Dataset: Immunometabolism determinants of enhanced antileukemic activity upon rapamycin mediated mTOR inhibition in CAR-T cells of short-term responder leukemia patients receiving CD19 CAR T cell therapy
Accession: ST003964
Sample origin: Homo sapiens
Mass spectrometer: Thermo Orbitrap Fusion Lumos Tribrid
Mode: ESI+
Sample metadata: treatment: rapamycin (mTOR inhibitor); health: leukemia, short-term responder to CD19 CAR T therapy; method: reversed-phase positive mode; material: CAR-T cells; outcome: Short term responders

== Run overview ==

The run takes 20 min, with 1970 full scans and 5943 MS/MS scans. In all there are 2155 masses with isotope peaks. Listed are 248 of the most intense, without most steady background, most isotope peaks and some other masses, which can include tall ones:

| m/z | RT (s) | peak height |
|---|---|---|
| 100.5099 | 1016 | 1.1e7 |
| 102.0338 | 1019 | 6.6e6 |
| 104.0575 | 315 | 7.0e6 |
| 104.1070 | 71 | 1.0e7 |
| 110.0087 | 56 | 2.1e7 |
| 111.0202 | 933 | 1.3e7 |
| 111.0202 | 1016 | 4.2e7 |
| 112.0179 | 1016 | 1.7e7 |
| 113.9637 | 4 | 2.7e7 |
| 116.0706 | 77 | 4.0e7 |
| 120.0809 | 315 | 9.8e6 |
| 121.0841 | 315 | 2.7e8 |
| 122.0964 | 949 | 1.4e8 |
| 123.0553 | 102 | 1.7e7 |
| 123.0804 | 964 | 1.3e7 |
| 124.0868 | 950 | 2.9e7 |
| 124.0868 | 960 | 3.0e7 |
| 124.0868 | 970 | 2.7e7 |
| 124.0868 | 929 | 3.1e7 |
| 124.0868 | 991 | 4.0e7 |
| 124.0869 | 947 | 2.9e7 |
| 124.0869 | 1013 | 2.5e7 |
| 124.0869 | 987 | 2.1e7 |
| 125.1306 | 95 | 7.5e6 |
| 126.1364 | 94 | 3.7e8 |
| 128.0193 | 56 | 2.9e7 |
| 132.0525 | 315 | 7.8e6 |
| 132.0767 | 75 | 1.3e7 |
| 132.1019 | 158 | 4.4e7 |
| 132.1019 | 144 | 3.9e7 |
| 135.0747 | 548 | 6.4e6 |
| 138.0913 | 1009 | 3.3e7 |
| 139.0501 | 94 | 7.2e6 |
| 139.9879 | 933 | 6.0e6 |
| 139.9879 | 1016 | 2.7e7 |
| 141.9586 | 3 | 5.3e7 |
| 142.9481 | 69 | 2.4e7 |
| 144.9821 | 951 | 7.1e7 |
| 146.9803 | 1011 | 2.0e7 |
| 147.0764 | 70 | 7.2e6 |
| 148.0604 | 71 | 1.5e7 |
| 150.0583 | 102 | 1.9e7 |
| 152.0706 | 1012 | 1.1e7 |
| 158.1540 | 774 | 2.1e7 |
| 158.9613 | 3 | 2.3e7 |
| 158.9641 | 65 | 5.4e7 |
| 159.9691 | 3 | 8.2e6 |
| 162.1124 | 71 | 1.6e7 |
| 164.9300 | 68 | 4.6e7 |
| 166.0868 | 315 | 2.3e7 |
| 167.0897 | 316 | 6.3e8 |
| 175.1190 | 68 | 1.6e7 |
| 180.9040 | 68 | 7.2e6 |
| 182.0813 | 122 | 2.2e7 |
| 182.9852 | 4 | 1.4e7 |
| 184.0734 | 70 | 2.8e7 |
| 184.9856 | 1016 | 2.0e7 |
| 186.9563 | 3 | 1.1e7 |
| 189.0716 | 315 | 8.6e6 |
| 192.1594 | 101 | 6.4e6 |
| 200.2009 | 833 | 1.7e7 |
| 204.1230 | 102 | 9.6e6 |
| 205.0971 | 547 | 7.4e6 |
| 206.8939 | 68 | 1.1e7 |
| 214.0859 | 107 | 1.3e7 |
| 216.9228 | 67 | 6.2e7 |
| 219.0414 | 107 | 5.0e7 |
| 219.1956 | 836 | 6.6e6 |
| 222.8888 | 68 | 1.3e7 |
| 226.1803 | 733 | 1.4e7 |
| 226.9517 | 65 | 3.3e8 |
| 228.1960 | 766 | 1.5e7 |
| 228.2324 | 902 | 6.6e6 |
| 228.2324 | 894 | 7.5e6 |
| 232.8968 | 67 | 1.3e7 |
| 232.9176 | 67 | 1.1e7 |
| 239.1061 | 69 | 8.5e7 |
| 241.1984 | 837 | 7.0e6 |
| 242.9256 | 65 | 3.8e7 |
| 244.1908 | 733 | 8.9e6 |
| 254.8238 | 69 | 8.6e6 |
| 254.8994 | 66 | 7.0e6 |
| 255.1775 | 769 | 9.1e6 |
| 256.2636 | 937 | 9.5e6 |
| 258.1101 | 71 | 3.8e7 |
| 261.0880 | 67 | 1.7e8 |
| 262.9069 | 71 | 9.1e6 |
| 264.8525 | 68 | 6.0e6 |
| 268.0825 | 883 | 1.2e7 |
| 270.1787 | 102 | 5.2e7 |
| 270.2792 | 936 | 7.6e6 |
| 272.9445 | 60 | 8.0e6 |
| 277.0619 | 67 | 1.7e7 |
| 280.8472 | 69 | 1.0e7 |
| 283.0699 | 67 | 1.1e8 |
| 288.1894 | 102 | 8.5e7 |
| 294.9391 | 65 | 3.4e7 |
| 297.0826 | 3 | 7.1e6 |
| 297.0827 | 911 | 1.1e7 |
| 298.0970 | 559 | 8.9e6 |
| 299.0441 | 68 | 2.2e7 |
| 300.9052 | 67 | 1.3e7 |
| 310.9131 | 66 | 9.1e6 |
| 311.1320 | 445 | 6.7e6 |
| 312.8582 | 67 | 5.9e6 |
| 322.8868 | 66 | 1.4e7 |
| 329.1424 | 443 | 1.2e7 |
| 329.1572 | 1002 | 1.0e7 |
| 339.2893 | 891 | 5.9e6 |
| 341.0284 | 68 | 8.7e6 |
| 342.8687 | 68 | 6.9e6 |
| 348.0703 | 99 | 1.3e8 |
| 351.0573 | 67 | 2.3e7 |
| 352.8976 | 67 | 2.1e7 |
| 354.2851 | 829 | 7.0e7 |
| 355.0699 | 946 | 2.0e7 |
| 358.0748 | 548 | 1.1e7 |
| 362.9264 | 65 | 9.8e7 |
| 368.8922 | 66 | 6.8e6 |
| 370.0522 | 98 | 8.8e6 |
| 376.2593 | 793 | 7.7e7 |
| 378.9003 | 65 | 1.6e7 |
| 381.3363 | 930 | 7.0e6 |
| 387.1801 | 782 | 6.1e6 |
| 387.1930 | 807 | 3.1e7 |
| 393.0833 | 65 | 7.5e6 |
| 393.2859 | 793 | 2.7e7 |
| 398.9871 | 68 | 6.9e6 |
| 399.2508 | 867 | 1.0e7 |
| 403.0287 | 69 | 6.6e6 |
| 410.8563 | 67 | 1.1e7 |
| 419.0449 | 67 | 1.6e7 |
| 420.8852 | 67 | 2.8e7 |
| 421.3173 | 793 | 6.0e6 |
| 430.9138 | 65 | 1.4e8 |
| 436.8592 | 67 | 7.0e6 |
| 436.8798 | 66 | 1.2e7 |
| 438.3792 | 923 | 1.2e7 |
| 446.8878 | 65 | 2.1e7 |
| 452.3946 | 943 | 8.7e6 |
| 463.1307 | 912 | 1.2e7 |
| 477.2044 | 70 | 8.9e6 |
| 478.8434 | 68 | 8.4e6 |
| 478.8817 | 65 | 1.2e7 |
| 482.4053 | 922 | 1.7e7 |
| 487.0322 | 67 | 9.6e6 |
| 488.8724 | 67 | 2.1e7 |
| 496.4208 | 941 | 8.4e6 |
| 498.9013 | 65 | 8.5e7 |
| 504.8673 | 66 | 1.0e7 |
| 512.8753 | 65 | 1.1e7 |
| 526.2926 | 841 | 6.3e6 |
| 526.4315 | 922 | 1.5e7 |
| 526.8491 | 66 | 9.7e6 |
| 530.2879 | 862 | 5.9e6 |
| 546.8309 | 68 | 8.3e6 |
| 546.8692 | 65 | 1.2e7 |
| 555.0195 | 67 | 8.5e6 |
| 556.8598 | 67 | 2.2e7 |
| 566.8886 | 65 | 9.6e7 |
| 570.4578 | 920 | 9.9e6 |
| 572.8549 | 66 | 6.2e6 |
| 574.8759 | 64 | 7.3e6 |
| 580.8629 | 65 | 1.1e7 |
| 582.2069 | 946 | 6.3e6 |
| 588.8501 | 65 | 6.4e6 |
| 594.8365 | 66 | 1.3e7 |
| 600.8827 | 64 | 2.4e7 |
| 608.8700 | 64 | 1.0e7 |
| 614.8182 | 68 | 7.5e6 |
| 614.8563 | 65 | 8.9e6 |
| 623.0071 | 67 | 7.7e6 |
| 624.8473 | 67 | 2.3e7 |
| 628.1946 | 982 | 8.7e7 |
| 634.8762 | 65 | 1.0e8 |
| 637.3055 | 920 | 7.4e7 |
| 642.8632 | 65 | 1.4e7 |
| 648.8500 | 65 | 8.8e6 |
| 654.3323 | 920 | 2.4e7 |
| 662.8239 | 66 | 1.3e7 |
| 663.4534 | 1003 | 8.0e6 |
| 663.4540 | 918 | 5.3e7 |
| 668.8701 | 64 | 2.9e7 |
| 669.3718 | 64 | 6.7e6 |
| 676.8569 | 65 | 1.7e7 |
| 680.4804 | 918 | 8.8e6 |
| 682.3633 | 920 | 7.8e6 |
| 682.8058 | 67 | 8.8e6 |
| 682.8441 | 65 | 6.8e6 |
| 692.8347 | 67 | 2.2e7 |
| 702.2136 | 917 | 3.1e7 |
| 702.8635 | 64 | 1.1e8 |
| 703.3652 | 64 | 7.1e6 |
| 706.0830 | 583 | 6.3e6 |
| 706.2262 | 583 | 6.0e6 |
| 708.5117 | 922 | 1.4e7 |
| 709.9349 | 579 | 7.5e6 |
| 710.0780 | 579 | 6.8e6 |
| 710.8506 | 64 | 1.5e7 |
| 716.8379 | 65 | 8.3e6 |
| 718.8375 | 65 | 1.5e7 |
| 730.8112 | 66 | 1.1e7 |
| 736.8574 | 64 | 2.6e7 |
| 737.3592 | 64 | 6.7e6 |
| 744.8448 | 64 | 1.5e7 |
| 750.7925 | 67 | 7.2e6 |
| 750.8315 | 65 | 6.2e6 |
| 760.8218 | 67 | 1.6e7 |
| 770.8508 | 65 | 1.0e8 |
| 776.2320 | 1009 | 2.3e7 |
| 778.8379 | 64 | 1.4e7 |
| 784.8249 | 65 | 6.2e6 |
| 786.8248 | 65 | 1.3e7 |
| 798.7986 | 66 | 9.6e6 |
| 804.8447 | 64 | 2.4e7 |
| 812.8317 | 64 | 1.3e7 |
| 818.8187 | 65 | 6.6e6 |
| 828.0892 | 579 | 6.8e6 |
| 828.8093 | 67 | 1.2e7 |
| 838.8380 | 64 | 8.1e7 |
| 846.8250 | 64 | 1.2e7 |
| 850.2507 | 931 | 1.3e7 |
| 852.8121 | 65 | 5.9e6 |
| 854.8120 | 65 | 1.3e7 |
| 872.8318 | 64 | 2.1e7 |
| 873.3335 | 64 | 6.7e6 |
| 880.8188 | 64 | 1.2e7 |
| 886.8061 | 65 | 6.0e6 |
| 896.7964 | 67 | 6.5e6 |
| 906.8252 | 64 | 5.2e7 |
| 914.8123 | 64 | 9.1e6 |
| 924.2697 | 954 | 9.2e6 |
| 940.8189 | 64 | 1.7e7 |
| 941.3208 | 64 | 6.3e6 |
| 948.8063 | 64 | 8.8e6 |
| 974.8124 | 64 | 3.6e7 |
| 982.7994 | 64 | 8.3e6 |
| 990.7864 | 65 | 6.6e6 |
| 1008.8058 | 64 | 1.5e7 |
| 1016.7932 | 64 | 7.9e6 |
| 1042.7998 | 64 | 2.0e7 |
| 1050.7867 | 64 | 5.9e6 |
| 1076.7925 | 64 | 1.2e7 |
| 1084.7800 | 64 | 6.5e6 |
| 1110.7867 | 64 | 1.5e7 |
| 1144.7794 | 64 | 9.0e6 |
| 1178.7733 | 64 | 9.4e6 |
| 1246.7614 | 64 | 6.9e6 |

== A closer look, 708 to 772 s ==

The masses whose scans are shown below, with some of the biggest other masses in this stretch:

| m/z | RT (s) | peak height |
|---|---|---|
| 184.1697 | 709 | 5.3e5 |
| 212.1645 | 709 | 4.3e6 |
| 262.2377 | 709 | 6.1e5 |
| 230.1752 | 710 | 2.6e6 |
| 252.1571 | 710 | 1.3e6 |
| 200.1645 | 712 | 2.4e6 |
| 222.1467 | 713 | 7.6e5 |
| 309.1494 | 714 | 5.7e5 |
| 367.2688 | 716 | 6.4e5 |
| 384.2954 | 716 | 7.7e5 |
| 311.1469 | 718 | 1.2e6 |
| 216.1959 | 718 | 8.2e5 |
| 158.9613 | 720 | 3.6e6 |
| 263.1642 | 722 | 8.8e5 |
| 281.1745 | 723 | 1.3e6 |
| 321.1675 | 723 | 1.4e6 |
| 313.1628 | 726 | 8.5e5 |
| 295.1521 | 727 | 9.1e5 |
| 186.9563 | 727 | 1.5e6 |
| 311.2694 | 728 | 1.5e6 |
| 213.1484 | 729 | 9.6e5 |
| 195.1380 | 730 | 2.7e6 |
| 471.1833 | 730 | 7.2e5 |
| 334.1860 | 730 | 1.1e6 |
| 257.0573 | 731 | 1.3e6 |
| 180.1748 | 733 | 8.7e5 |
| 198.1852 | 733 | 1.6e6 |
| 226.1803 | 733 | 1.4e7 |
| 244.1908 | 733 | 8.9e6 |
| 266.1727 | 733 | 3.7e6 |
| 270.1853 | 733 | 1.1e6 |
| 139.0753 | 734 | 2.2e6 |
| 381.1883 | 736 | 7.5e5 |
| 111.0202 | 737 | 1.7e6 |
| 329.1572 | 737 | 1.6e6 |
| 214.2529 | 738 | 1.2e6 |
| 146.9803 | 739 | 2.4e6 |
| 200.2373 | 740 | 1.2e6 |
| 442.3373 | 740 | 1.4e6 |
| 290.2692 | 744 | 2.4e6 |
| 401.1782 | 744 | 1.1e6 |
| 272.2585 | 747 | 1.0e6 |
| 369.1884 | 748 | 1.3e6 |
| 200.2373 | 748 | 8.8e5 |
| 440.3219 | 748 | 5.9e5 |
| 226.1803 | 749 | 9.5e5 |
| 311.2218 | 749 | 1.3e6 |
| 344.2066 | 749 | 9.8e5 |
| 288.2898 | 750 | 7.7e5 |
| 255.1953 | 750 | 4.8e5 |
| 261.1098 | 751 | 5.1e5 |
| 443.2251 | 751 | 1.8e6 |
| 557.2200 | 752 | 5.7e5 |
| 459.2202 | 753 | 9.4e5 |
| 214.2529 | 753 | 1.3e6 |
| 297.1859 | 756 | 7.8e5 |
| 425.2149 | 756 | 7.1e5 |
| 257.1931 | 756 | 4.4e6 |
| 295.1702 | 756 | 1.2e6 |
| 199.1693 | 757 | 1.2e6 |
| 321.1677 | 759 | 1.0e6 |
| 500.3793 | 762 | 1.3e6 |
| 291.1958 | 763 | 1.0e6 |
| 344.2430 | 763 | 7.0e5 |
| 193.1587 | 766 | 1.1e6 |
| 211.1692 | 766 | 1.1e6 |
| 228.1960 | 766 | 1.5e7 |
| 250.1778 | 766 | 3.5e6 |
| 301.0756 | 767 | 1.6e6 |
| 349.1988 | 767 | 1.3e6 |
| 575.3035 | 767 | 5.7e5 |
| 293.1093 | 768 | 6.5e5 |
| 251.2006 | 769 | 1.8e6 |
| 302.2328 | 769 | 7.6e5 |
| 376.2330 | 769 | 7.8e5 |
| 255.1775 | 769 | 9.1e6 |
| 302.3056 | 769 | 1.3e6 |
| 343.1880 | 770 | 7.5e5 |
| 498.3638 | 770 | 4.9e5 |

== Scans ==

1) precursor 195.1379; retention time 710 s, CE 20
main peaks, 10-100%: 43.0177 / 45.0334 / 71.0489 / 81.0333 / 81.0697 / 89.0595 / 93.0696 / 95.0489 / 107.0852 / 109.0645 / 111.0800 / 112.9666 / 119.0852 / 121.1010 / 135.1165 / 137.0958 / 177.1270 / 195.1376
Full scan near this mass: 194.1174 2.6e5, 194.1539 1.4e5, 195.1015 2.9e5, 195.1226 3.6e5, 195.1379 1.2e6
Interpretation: Ion C12H19O2+, likely [M+H]+ of C12H18O2; structure open.
Fragment ions: 43.0177: C2H3O+; 45.0334: C2H5O+; 71.0489: C4H7O+; 81.0333: C5H5O+; 81.0697: C6H9+; 93.0696: C7H9+; 95.0489: C6H7O+; 107.0852: C8H11+ (loss of C4H8O2); 109.0645: C7H9O+ (loss of C5H10O); 111.0800: C7H11O+ (loss of C5H8O); 119.0852: C9H11+ (loss of C3H8O2); 121.1010: C9H13+ (loss of C3H6O2); 135.1165: C10H15+ (loss of C2H4O2); 137.0958: C9H13O+ (loss of C3H6O); 177.1270: C12H17O+ (loss of H2O); 195.1376: precursor

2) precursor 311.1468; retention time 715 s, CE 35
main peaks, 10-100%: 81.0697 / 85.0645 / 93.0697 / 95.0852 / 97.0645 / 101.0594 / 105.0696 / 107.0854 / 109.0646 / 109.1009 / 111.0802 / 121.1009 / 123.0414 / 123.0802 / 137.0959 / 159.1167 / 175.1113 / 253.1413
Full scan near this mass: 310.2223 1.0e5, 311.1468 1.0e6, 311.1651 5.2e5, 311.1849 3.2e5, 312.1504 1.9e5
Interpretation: Ion formula probably C14H24NaO6+.
Fragment ions: 81.0697: C6H9+; 85.0645: C5H9O+; 93.0697: C7H9+; 95.0852: C7H11+; 97.0645: C6H9O+; 101.0594: C5H9O2+; 105.0696: C8H9+; 107.0854: C8H11+; 109.0646: C7H9O+; 109.1009: C8H13+; 111.0802: C7H11O+; 121.1009: C9H13+; 123.0414: C5H8NaO2+; 123.0802: C8H11O+; 137.0959: C9H13O+; 159.1167: C12H15+; 175.1113: C12H15O+; 253.1413: C12H22NaO4+ (loss of C2H2O2)

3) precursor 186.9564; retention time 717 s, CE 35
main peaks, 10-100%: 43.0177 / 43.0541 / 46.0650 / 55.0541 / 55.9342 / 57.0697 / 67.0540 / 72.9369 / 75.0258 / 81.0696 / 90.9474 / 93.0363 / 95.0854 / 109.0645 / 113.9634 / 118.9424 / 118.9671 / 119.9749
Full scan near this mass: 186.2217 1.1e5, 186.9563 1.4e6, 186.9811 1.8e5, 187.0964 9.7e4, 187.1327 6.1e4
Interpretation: Reads as iron adduct ion (FeC4H5NO4+).

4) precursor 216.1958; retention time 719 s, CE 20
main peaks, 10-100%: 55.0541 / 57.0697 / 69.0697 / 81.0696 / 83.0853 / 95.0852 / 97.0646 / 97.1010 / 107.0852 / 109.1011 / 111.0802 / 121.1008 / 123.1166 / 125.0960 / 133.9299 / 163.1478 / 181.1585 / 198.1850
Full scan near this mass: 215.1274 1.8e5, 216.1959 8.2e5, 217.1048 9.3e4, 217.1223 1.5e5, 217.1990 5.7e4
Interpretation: The ion is C12H26NO2+.
Fragment ions: 55.0541: C4H7+; 57.0697: C4H9+; 69.0697: C5H9+; 81.0696: C6H9+; 83.0853: C6H11+; 95.0852: C7H11+; 97.0646: C6H9O+; 97.1010: C7H13+; 107.0852: C8H11+; 109.1011: C8H13+; 111.0802: C7H11O+; 121.1008: C9H13+; 123.1166: C9H15+; 163.1478: C12H19+ (loss of 2 H2O + NH3); 181.1585: C12H21O+ (loss of H2O + NH3); 198.1850: C12H24NO+ (loss of H2O)

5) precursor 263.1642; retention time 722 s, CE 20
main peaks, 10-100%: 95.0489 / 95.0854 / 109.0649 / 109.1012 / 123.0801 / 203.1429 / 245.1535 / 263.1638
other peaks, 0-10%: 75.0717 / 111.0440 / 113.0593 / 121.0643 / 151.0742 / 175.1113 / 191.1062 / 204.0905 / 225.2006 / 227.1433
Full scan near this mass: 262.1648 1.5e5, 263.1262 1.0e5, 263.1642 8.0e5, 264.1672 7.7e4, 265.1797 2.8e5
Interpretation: The ion is C16H23O3+.
Fragment ions: 95.0489: C6H7O+; 95.0854: C7H11+; 109.0649: C7H9O+; 109.1012: C8H13+; 111.0440: C6H7O2+; 113.0593: C6H9O2+; 121.0643: C8H9O+; 123.0801: C8H11O+; 151.0742: C9H11O2+; 175.1113: C12H15O+ (loss of C4H8O2); 191.1062: C12H15O2+ (loss of C4H8O); 203.1429: C14H19O+ (loss of C2H4O2); 227.1433: C16H19O+ (loss of 2 H2O); 245.1535: C16H21O2+ (loss of H2O); 263.1638: precursor

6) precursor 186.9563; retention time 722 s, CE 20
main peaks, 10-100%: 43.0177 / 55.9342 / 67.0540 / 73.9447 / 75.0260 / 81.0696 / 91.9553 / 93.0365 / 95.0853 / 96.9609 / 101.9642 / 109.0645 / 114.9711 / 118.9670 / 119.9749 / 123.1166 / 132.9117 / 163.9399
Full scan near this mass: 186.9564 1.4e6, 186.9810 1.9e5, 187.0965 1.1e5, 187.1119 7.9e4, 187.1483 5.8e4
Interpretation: Reads as iron adduct ion (FeC4H5NO4+).

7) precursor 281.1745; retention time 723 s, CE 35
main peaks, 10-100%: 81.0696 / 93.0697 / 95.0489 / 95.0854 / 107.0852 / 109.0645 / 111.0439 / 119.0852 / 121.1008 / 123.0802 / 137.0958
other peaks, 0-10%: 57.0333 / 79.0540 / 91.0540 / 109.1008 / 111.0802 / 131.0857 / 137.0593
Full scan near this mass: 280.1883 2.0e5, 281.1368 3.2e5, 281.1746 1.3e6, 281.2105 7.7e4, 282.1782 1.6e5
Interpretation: The ion is C16H25O4+.
Fragment ions: 57.0333: C3H5O+; 79.0540: C6H7+; 81.0696: C6H9+; 91.0540: C7H7+; 93.0697: C7H9+; 95.0489: C6H7O+; 95.0854: C7H11+; 107.0852: C8H11+; 109.0645: C7H9O+; 109.1008: C8H13+; 111.0439: C6H7O2+; 111.0802: C7H11O+; 119.0852: C9H11+; 121.1008: C9H13+; 123.0802: C8H11O+; 131.0857: C10H11+; 137.0593: C8H9O2+; 137.0958: C9H13O+
Structure candidates for C16H24O4 [M+H]+, most likely first: CC1CCCC=CC2CC(O)CC2C(O)C=CC(=O)O1 (7%); 5-dehydrofumagillol, COC1C(=O)CCC2(CO2)C1C1(C)OC1CC=C(C)C (5%); CC(C)C1=CC2OC3(CCC(=O)CC3)OOC2(C)CC1 (5%); none of these (83%)

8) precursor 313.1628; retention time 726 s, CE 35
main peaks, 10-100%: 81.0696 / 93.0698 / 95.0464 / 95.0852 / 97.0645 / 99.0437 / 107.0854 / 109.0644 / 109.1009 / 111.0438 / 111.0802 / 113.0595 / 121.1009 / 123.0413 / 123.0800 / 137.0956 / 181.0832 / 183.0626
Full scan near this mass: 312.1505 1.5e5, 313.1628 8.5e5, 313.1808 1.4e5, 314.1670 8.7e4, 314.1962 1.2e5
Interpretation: Low-mass fragments fit 137.0956 C9H13O+, 123.0800 C8H11O+, 121.1009 C9H13+, 113.0595 C6H9O2+, 111.0802 C7H11O+, 111.0438 C6H7O2+, 109.1009 C8H13+, 109.0644 C7H9O+, 107.0854 C8H11+, 99.0437 C5H7O2+, 97.0645 C6H9O+, 95.0852 C7H11+, 93.0698 C7H9+, 81.0696 C6H9+. Formula: undetermined. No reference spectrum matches.

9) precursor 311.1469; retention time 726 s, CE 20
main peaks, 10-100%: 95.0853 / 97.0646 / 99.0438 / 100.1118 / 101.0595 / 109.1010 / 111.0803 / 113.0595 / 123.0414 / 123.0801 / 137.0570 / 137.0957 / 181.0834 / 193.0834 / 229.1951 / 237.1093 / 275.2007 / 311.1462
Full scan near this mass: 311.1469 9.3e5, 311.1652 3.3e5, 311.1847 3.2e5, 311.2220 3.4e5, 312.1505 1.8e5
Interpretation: Ion formula probably C14H24NaO6+. The spectrum may be mixed.
Fragment ions: 95.0853: C7H11+; 97.0646: C6H9O+; 99.0438: C5H7O2+; 101.0595: C5H9O2+; 109.1010: C8H13+; 111.0803: C7H11O+; 113.0595: C6H9O2+; 123.0414: C5H8NaO2+; 123.0801: C8H11O+; 137.0570: C6H10NaO2+; 137.0957: C9H13O+; 181.0834: C8H14NaO3+; 193.0834: C9H14NaO3+; 237.1093: C11H18NaO4+ (loss of C3H6O2); 311.1462: precursor

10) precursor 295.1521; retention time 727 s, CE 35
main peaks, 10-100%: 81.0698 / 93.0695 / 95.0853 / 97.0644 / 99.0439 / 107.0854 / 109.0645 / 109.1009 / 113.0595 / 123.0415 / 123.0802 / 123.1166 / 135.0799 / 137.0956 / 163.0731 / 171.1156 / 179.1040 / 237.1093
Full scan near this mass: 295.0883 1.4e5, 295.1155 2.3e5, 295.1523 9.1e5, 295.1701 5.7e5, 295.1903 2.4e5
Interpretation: Low-mass fragments fit 137.0956 C9H13O+, 135.0799 C9H11O+, 123.1166 C9H15+, 123.0802 C8H11O+, 113.0595 C6H9O2+, 109.1009 C8H13+, 109.0645 C7H9O+, 107.0854 C8H11+, 99.0439 C5H7O2+, 97.0644 C6H9O+, 95.0853 C7H11+, 93.0695 C7H9+, 81.0698 C6H9+. Ranked ion formulas (unconfirmed): C14H24NaO5+ 0.14. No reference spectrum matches. The spectrum may be mixed.

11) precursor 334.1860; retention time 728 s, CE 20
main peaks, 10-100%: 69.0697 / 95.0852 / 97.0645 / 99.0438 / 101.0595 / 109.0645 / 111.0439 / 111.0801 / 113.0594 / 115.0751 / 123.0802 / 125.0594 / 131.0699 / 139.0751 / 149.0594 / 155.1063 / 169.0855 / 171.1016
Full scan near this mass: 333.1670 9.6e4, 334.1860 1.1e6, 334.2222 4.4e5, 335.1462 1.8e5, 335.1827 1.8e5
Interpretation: Ion C15H28NO7+, likely [M+NH4]+ of C15H24O7; structure open.
Fragment ions: 69.0697: C5H9+; 95.0852: C7H11+; 97.0645: C6H9O+; 99.0438: C5H7O2+; 101.0595: C5H9O2+; 109.0645: C7H9O+; 111.0439: C6H7O2+; 111.0801: C7H11O+; 113.0594: C6H9O2+; 115.0751: C6H11O2+; 123.0802: C8H11O+; 125.0594: C7H9O2+; 131.0699: C6H11O3+; 139.0751: C8H11O2+; 149.0594: C9H9O2+; 155.1063: C9H15O2+; 169.0855: C9H13O3+; 171.1016: C9H15O3+
Structure candidates for C15H24O7 [M+NH4]+, most likely first: CC1(C)OCC(C2OC(C)(C)OC2C2OC(C)(C)OC2=O)O1 (11%); none of these (89%)

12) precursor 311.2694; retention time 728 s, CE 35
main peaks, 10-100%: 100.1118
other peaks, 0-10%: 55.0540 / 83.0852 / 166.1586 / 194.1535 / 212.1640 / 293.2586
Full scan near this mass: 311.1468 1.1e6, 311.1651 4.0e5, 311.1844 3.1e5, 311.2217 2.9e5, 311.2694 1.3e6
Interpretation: Tentatively 1,8-diazacycloicosane-9,20-dione, O=C1CCCCCCCCCCC(=O)NCCCCCCN1 (C18H34N2O2, [M+H]+). The spectrum may be mixed.
Fragment ions: 55.0540: C4H7+; 83.0852: C6H11+; 100.1118: C6H14N+; 166.1586: C11H20N+; 194.1535: C12H20NO+; 212.1640: C12H22NO2+ (loss of C6H13N); 293.2586: C18H33N2O+ (loss of H2O)
Structure candidates for C18H34N2O2 [M+H]+, most likely first: 1,8-diazacycloicosane-9,20-dione, O=C1CCCCCCCCCCC(=O)NCCCCCCN1 (53%); none of these (47%)

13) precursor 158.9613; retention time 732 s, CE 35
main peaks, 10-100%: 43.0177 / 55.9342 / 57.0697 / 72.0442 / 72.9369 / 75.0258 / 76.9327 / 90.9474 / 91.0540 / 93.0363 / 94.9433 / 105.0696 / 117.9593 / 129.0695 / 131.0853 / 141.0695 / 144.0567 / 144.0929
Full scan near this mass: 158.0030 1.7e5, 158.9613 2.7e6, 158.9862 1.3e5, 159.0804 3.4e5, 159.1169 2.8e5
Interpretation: Reads as salt cluster ion.

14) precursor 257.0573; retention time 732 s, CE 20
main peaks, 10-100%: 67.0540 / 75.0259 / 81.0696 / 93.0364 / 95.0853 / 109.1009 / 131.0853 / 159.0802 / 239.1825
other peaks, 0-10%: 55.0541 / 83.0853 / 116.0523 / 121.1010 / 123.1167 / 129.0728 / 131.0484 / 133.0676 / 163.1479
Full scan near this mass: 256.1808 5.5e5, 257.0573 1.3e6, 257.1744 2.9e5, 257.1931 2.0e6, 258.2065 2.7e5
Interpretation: Precursor loses H3PO4 to 159.0802. Low-mass fragments fit 131.0853 C10H11+, 121.1010 C9H13+, 109.1009 C8H13+, 95.0853 C7H11+, 83.0853 C6H11+, 81.0696 C6H9+, 67.0540 C5H7+, 55.0541 C4H7+. Formula: undetermined. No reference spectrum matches. The spectrum may be mixed.

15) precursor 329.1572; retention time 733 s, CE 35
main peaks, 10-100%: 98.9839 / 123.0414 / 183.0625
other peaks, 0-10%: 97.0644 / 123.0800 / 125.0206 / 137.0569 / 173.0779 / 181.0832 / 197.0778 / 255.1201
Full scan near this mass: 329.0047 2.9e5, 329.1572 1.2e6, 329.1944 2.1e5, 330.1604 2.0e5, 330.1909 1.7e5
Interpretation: Ion formula probably C14H26NaO7+. This spectrum alone may not be enough to confirm it.
Fragment ions: 97.0644: C6H9O+; 123.0414: C5H8NaO2+; 123.0800: C8H11O+; 125.0206: C4H6NaO3+; 137.0569: C6H10NaO2+; 173.0779: C6H14NaO4+; 181.0832: C8H14NaO3+; 183.0625: C7H12NaO4+; 197.0778: C8H14NaO4+; 255.1201: C11H20NaO5+ (loss of C3H6O2)

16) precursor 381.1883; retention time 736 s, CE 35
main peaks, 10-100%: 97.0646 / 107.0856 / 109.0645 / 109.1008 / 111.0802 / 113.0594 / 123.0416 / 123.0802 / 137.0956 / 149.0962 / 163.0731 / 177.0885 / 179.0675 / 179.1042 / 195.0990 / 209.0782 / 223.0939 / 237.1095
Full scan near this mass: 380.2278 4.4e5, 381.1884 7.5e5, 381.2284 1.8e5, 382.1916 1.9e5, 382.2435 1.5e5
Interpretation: Ion formula probably C18H30NaO7+. This spectrum alone may not be enough to confirm it.
Fragment ions: 97.0646: C6H9O+; 107.0856: C8H11+; 109.0645: C7H9O+; 109.1008: C8H13+; 111.0802: C7H11O+; 113.0594: C6H9O2+; 123.0416: C5H8NaO2+; 123.0802: C8H11O+; 137.0956: C9H13O+; 149.0962: C10H13O+; 163.0731: C8H12NaO2+; 177.0885: C9H14NaO2+; 179.0675: C8H12NaO3+; 179.1042: C9H16NaO2+; 195.0990: C9H16NaO3+; 209.0782: C9H14NaO4+; 223.0939: C10H16NaO4+; 237.1095: C11H18NaO4+

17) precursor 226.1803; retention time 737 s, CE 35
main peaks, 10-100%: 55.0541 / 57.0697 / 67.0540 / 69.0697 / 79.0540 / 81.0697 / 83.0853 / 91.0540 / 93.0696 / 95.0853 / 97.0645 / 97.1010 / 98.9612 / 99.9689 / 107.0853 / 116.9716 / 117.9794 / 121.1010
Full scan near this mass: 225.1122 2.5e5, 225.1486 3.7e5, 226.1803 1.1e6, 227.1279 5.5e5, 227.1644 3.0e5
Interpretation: The ion is C13H24NO2+.
Fragment ions: 55.0541: C4H7+; 57.0697: C4H9+; 67.0540: C5H7+; 69.0697: C5H9+; 79.0540: C6H7+; 81.0697: C6H9+; 83.0853: C6H11+; 91.0540: C7H7+; 93.0696: C7H9+; 95.0853: C7H11+; 97.0645: C6H9O+; 97.1010: C7H13+; 107.0853: C8H11+; 121.1010: C9H13+

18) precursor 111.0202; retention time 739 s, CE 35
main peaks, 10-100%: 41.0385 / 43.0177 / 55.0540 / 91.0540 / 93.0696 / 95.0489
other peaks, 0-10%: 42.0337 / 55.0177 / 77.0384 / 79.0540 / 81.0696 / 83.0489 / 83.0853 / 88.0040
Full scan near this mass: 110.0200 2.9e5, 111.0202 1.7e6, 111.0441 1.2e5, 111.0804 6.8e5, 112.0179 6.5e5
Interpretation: Low-mass fragments fit 55.0177 C3H3O+, 43.0177 C2H3O+. Formula: undetermined. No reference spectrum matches.

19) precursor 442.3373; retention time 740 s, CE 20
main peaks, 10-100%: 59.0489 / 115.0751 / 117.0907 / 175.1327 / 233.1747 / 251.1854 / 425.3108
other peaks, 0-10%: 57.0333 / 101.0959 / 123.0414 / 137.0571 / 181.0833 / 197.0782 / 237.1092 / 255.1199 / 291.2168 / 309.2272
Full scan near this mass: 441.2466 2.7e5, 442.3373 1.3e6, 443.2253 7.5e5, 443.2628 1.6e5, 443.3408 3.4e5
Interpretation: Likely PPG (7), CC(O)COC(C)COC(C)COC(C)COC(C)COC(C)COC(C)CO (C21H44O8, [M+NH4]+). Class: Organooxygen compounds.
Fragment ions: 57.0333: C3H5O+; 59.0489: C3H7O+; 101.0959: C6H13O+; 115.0751: C6H11O2+; 117.0907: C6H13O2+; 175.1327: C9H19O3+; 233.1747: C12H25O4+; 251.1854: C12H27O5+; 309.2272: C15H33O6+; 425.3108: C21H45O8+ (loss of NH3)
Structure candidates for C21H44O8 [M+NH4]+, most likely first: PPG (7), CC(O)COC(C)COC(C)COC(C)COC(C)COC(C)COC(C)CO (84%); CC(O)COCC(C)OCC(C)OCC(C)OCC(C)OCC(C)OCC(C)O (3%); none of these (13%)

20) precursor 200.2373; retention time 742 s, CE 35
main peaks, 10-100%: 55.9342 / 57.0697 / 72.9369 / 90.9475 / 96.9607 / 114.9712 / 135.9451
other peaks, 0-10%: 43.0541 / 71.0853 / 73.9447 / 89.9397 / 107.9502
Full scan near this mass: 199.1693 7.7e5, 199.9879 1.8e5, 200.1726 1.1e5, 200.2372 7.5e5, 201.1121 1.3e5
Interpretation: Reads as inorganic or metal-containing ion.

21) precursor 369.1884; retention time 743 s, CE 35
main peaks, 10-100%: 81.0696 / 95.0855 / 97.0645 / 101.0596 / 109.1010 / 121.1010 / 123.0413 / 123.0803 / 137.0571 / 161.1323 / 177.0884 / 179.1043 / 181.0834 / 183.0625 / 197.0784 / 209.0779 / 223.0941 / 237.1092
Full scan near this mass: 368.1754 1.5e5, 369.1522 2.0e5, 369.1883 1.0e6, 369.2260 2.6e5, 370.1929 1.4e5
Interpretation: Ion formula probably C17H30NaO7+.
Fragment ions: 81.0696: C6H9+; 95.0855: C7H11+; 97.0645: C6H9O+; 101.0596: C5H9O2+; 109.1010: C8H13+; 121.1010: C9H13+; 123.0413: C5H8NaO2+; 123.0803: C8H11O+; 137.0571: C6H10NaO2+; 161.1323: C12H17+; 177.0884: C9H14NaO2+; 179.1043: C9H16NaO2+; 181.0834: C8H14NaO3+; 183.0625: C7H12NaO4+; 197.0784: C8H14NaO4+; 209.0779: C9H14NaO4+; 223.0941: C10H16NaO4+; 237.1092: C11H18NaO4+

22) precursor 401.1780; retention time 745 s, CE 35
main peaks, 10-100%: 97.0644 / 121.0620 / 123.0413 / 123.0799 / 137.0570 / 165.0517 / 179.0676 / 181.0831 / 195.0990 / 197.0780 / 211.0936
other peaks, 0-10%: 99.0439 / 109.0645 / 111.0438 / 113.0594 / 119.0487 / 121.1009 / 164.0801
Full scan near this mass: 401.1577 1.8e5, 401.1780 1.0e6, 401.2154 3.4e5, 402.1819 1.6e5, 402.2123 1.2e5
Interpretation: Ion formula probably C17H30NaO9+.
Fragment ions: 97.0644: C6H9O+; 99.0439: C5H7O2+; 109.0645: C7H9O+; 111.0438: C6H7O2+; 113.0594: C6H9O2+; 119.0487: C8H7O+; 121.0620: C6H10NaO+; 121.1009: C9H13+; 123.0413: C5H8NaO2+; 123.0799: C8H11O+; 137.0570: C6H10NaO2+; 165.0517: C7H10NaO3+; 179.0676: C8H12NaO3+; 181.0831: C8H14NaO3+; 195.0990: C9H16NaO3+; 197.0780: C8H14NaO4+; 211.0936: C9H16NaO4+

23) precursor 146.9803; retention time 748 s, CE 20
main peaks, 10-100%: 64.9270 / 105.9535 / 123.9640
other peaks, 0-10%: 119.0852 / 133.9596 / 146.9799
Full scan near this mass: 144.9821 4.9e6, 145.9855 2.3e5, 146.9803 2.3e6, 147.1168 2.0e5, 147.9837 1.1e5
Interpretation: Reads as inorganic or metal-containing ion.

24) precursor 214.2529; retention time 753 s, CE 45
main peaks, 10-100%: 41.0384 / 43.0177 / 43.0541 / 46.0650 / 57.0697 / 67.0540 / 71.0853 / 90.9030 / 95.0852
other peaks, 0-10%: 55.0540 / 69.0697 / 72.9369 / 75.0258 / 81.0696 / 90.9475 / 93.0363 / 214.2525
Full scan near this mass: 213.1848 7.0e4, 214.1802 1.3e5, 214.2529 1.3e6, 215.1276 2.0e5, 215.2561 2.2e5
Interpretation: [M+H]+ of C14H31N; a weak lead is N,N-Dimethyldodecylamine, CCCCCCCCCCCCN(C)C or something close to it. Class: Organonitrogen compounds.
Fragment ions: 41.0384: C3H5+; 43.0541: C3H7+; 46.0650: C2H8N+; 55.0540: C4H7+; 57.0697: C4H9+; 69.0697: C5H9+; 71.0853: C5H11+; 214.2525: precursor

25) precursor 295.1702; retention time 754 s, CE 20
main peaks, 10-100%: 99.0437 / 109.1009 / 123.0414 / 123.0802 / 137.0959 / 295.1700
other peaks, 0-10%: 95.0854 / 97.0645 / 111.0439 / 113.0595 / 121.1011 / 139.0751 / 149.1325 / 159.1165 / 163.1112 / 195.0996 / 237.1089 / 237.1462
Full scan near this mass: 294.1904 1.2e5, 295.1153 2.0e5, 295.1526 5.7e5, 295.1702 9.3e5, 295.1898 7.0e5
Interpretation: Low-mass fragments fit 163.1112 C11H15O+, 159.1165 C12H15+, 149.1325 C11H17+, 139.0751 C8H11O2+, 137.0959 C9H13O+, 123.0802 C8H11O+, 121.1011 C9H13+, 113.0595 C6H9O2+, 111.0439 C6H7O2+, 109.1009 C8H13+, 99.0437 C5H7O2+, 97.0645 C6H9O+, 95.0854 C7H11+. Formula: undetermined. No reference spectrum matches. The spectrum may be mixed.

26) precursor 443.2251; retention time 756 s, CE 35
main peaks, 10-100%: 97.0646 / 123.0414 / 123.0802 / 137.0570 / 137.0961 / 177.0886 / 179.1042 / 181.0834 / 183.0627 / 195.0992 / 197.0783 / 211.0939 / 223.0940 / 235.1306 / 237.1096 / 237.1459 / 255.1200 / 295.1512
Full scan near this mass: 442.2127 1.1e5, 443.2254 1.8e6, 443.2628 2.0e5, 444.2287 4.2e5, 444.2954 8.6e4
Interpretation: Ion C20H36NaO9+, likely [M+Na]+ of C20H36O9; structure open.
Fragment ions: 97.0646: C6H9O+; 123.0414: C5H8NaO2+; 123.0802: C8H11O+; 137.0570: C6H10NaO2+; 137.0961: C9H13O+; 177.0886: C9H14NaO2+; 179.1042: C9H16NaO2+; 181.0834: C8H14NaO3+; 183.0627: C7H12NaO4+; 195.0992: C9H16NaO3+; 197.0783: C8H14NaO4+; 211.0939: C9H16NaO4+; 223.0940: C10H16NaO4+; 235.1306: C12H20NaO3+; 237.1096: C11H18NaO4+; 237.1459: C12H22NaO3+; 255.1200: C11H20NaO5+; 295.1512: C14H24NaO5+

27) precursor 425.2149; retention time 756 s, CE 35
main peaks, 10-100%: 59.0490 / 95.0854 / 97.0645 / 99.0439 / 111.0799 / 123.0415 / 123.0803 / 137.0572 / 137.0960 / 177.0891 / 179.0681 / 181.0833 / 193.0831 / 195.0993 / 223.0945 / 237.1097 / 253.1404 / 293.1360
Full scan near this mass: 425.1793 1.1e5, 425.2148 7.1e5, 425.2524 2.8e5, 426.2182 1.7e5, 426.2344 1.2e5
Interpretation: Ion C20H34NaO8+, likely [M+Na]+ of C20H34O8; structure open. This scan alone may not settle the call.
Fragment ions: 59.0490: C3H7O+; 95.0854: C7H11+; 97.0645: C6H9O+; 99.0439: C5H7O2+; 111.0799: C7H11O+; 123.0415: C5H8NaO2+; 123.0803: C8H11O+; 137.0572: C6H10NaO2+; 137.0960: C9H13O+; 177.0891: C9H14NaO2+; 179.0681: C8H12NaO3+; 181.0833: C8H14NaO3+; 193.0831: C9H14NaO3+; 195.0993: C9H16NaO3+; 223.0945: C10H16NaO4+; 237.1097: C11H18NaO4+; 253.1404: C12H22NaO4+; 293.1360: C14H22NaO5+

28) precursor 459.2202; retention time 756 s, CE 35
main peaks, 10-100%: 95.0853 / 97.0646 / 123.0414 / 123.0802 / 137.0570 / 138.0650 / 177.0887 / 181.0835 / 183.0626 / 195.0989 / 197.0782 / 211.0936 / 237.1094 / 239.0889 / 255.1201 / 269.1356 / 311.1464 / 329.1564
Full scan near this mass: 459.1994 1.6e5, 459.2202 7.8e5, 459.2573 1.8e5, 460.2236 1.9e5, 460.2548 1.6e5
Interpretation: Reads as magnesium adduct ion (MgC16H38N3O8Cl+).

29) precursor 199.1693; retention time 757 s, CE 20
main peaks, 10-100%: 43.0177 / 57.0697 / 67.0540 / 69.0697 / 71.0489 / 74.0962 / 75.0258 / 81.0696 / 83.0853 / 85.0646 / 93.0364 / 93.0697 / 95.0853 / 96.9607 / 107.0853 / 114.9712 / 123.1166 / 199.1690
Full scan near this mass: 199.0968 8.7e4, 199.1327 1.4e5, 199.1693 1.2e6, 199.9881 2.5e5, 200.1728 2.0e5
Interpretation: Ion C12H23O2+, likely [M+H]+ of C12H22O2; structure open.
Fragment ions: 43.0177: C2H3O+; 57.0697: C4H9+; 67.0540: C5H7+; 69.0697: C5H9+; 71.0489: C4H7O+; 81.0696: C6H9+; 83.0853: C6H11+; 85.0646: C5H9O+; 93.0697: C7H9+; 95.0853: C7H11+; 107.0853: C8H11+; 123.1166: C9H15+ (loss of C3H8O2); 199.1690: precursor

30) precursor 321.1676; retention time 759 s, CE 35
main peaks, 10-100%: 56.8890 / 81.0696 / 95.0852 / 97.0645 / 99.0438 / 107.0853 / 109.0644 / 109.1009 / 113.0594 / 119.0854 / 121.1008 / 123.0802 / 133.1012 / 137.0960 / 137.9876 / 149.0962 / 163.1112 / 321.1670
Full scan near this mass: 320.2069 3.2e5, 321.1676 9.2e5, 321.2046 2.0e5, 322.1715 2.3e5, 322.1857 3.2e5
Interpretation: Ion formula probably C16H26NaO5+. This ion alone may not settle the call.
Fragment ions: 81.0696: C6H9+; 95.0852: C7H11+; 97.0645: C6H9O+; 99.0438: C5H7O2+; 107.0853: C8H11+; 109.0644: C7H9O+; 109.1009: C8H13+; 113.0594: C6H9O2+; 119.0854: C9H11+; 121.1008: C9H13+; 123.0802: C8H11O+; 133.1012: C10H13+; 137.0960: C9H13O+; 149.0962: C10H13O+; 163.1112: C11H15O+; 321.1670: precursor

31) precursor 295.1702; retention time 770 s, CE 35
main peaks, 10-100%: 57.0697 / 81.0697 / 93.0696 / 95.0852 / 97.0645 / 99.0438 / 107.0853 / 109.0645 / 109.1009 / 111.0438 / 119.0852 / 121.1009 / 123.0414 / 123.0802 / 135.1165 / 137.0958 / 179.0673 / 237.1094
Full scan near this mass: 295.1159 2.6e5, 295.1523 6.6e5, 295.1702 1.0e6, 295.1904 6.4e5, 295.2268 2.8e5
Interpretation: Low-mass fragments fit 137.0958 C9H13O+, 135.1165 C10H15+, 123.0802 C8H11O+, 121.1009 C9H13+, 119.0852 C9H11+, 111.0438 C6H7O2+, 109.1009 C8H13+, 109.0645 C7H9O+, 107.0853 C8H11+, 99.0438 C5H7O2+, 97.0645 C6H9O+, 95.0852 C7H11+, 93.0696 C7H9+, 81.0697 C6H9+, 57.0697 C4H9+. Formula: undetermined. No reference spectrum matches. The spectrum may be mixed.

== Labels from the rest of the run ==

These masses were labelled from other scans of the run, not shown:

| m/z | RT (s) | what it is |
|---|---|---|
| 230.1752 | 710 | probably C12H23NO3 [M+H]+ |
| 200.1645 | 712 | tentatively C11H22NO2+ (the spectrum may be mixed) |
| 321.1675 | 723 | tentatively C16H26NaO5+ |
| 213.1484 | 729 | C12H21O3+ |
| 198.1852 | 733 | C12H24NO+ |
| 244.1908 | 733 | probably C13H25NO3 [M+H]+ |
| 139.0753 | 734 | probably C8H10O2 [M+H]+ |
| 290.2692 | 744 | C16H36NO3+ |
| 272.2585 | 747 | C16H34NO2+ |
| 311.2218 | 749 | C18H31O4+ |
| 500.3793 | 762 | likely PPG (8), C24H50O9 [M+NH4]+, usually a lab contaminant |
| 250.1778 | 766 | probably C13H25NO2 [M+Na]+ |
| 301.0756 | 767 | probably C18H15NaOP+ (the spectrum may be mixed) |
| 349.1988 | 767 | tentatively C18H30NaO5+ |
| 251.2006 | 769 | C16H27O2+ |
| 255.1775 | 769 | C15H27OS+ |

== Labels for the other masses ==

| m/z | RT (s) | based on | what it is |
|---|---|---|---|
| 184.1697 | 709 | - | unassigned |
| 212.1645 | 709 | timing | probably [M+H-H2O]+ of the molecule that gives 230.1752 (C12H23NO3) |
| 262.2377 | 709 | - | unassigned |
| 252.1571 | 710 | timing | probably [M+Na]+ of the molecule that gives 230.1752 (C12H23NO3) |
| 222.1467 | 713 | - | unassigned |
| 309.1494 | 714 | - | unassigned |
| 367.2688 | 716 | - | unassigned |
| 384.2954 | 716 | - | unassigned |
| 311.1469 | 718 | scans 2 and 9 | tentatively C14H24NaO6+ |
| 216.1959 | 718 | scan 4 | C12H26NO2+ |
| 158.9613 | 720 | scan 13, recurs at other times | probably a salt cluster ion (perhaps background, or a peak's tail) |
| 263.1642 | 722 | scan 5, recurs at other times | C16H23O3+ (perhaps background, or a peak's tail) |
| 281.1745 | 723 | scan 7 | C16H25O4+ |
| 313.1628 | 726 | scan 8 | unassigned |
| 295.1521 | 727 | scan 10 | unassigned |
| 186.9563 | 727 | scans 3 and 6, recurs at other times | probably an iron adduct ion (perhaps background, or a peak's tail) |
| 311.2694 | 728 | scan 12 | tentatively 1,8-diazacycloicosane-9,20-dione, C18H34N2O2 [M+H]+ (the spectrum may be mixed), usually a lab contaminant |
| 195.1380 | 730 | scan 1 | probably C12H18O2 [M+H]+ |
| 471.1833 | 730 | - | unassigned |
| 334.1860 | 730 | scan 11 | probably C15H24O7 [M+NH4]+ |
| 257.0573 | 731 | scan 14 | unassigned |
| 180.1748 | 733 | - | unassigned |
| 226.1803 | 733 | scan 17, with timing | probably [M+H-H2O]+ of the molecule that gives 244.1908 (C13H25NO3) |
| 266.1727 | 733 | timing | probably [M+Na]+ of the molecule that gives 244.1908 (C13H25NO3) |
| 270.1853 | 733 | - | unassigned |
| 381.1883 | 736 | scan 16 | tentatively C18H30NaO7+ |
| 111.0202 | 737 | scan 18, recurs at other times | unassigned (perhaps background, or a peak's tail) |
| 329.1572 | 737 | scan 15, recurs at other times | tentatively C14H26NaO7+ (perhaps background, or a peak's tail) |
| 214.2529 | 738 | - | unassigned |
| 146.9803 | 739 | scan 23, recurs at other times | probably an inorganic or metal-containing ion (perhaps background, or a peak's tail) |
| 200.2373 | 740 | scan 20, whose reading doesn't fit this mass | unassigned |
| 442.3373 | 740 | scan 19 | likely PPG (7), C21H44O8 [M+NH4]+, usually a lab contaminant |
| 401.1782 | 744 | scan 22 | tentatively C17H30NaO9+ |
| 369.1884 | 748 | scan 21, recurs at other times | tentatively C17H30NaO7+ (perhaps background, or a peak's tail) |
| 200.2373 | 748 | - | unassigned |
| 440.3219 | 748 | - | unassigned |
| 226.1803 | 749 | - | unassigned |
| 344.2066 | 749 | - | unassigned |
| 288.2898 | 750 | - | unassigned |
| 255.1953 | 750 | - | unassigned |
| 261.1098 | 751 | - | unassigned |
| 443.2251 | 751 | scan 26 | probably C20H36O9 [M+Na]+ |
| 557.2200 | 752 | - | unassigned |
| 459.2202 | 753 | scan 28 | probably a magnesium adduct ion |
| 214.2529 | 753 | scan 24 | tentatively N,N-Dimethyldodecylamine or an isomer, C14H31N [M+H]+, usually a lab contaminant |
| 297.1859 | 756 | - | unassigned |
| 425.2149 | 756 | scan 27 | probably C20H34O8 [M+Na]+ |
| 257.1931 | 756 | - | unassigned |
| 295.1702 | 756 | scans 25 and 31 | unassigned |
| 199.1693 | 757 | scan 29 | probably C12H22O2 [M+H]+ |
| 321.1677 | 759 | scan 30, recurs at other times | tentatively C16H26NaO5+ (perhaps background, or a peak's tail) |
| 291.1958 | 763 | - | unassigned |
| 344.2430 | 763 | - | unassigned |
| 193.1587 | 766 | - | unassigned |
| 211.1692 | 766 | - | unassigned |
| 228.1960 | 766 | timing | probably [M+H]+ of the molecule that gives 250.1778 (C13H25NO2) |
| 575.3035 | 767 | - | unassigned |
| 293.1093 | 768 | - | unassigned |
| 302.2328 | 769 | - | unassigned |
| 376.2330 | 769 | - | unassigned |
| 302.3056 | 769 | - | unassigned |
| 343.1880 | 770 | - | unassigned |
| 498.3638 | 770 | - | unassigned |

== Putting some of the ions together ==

- At 710 s, 3 masses probably come from one molecule, C12H23NO3: 230.1752 [M+H]+, 252.1571 [M+Na]+ and 212.1645 [M+H-H2O]+.
- At 733 s, 3 masses probably come from one molecule, C13H25NO3: 244.1908 [M+H]+, 266.1727 [M+Na]+ and 226.1803 [M+H-H2O]+.
- At 766 s, 2 masses probably come from one molecule, C13H25NO2: 250.1778 [M+Na]+ and 228.1960 [M+H]+.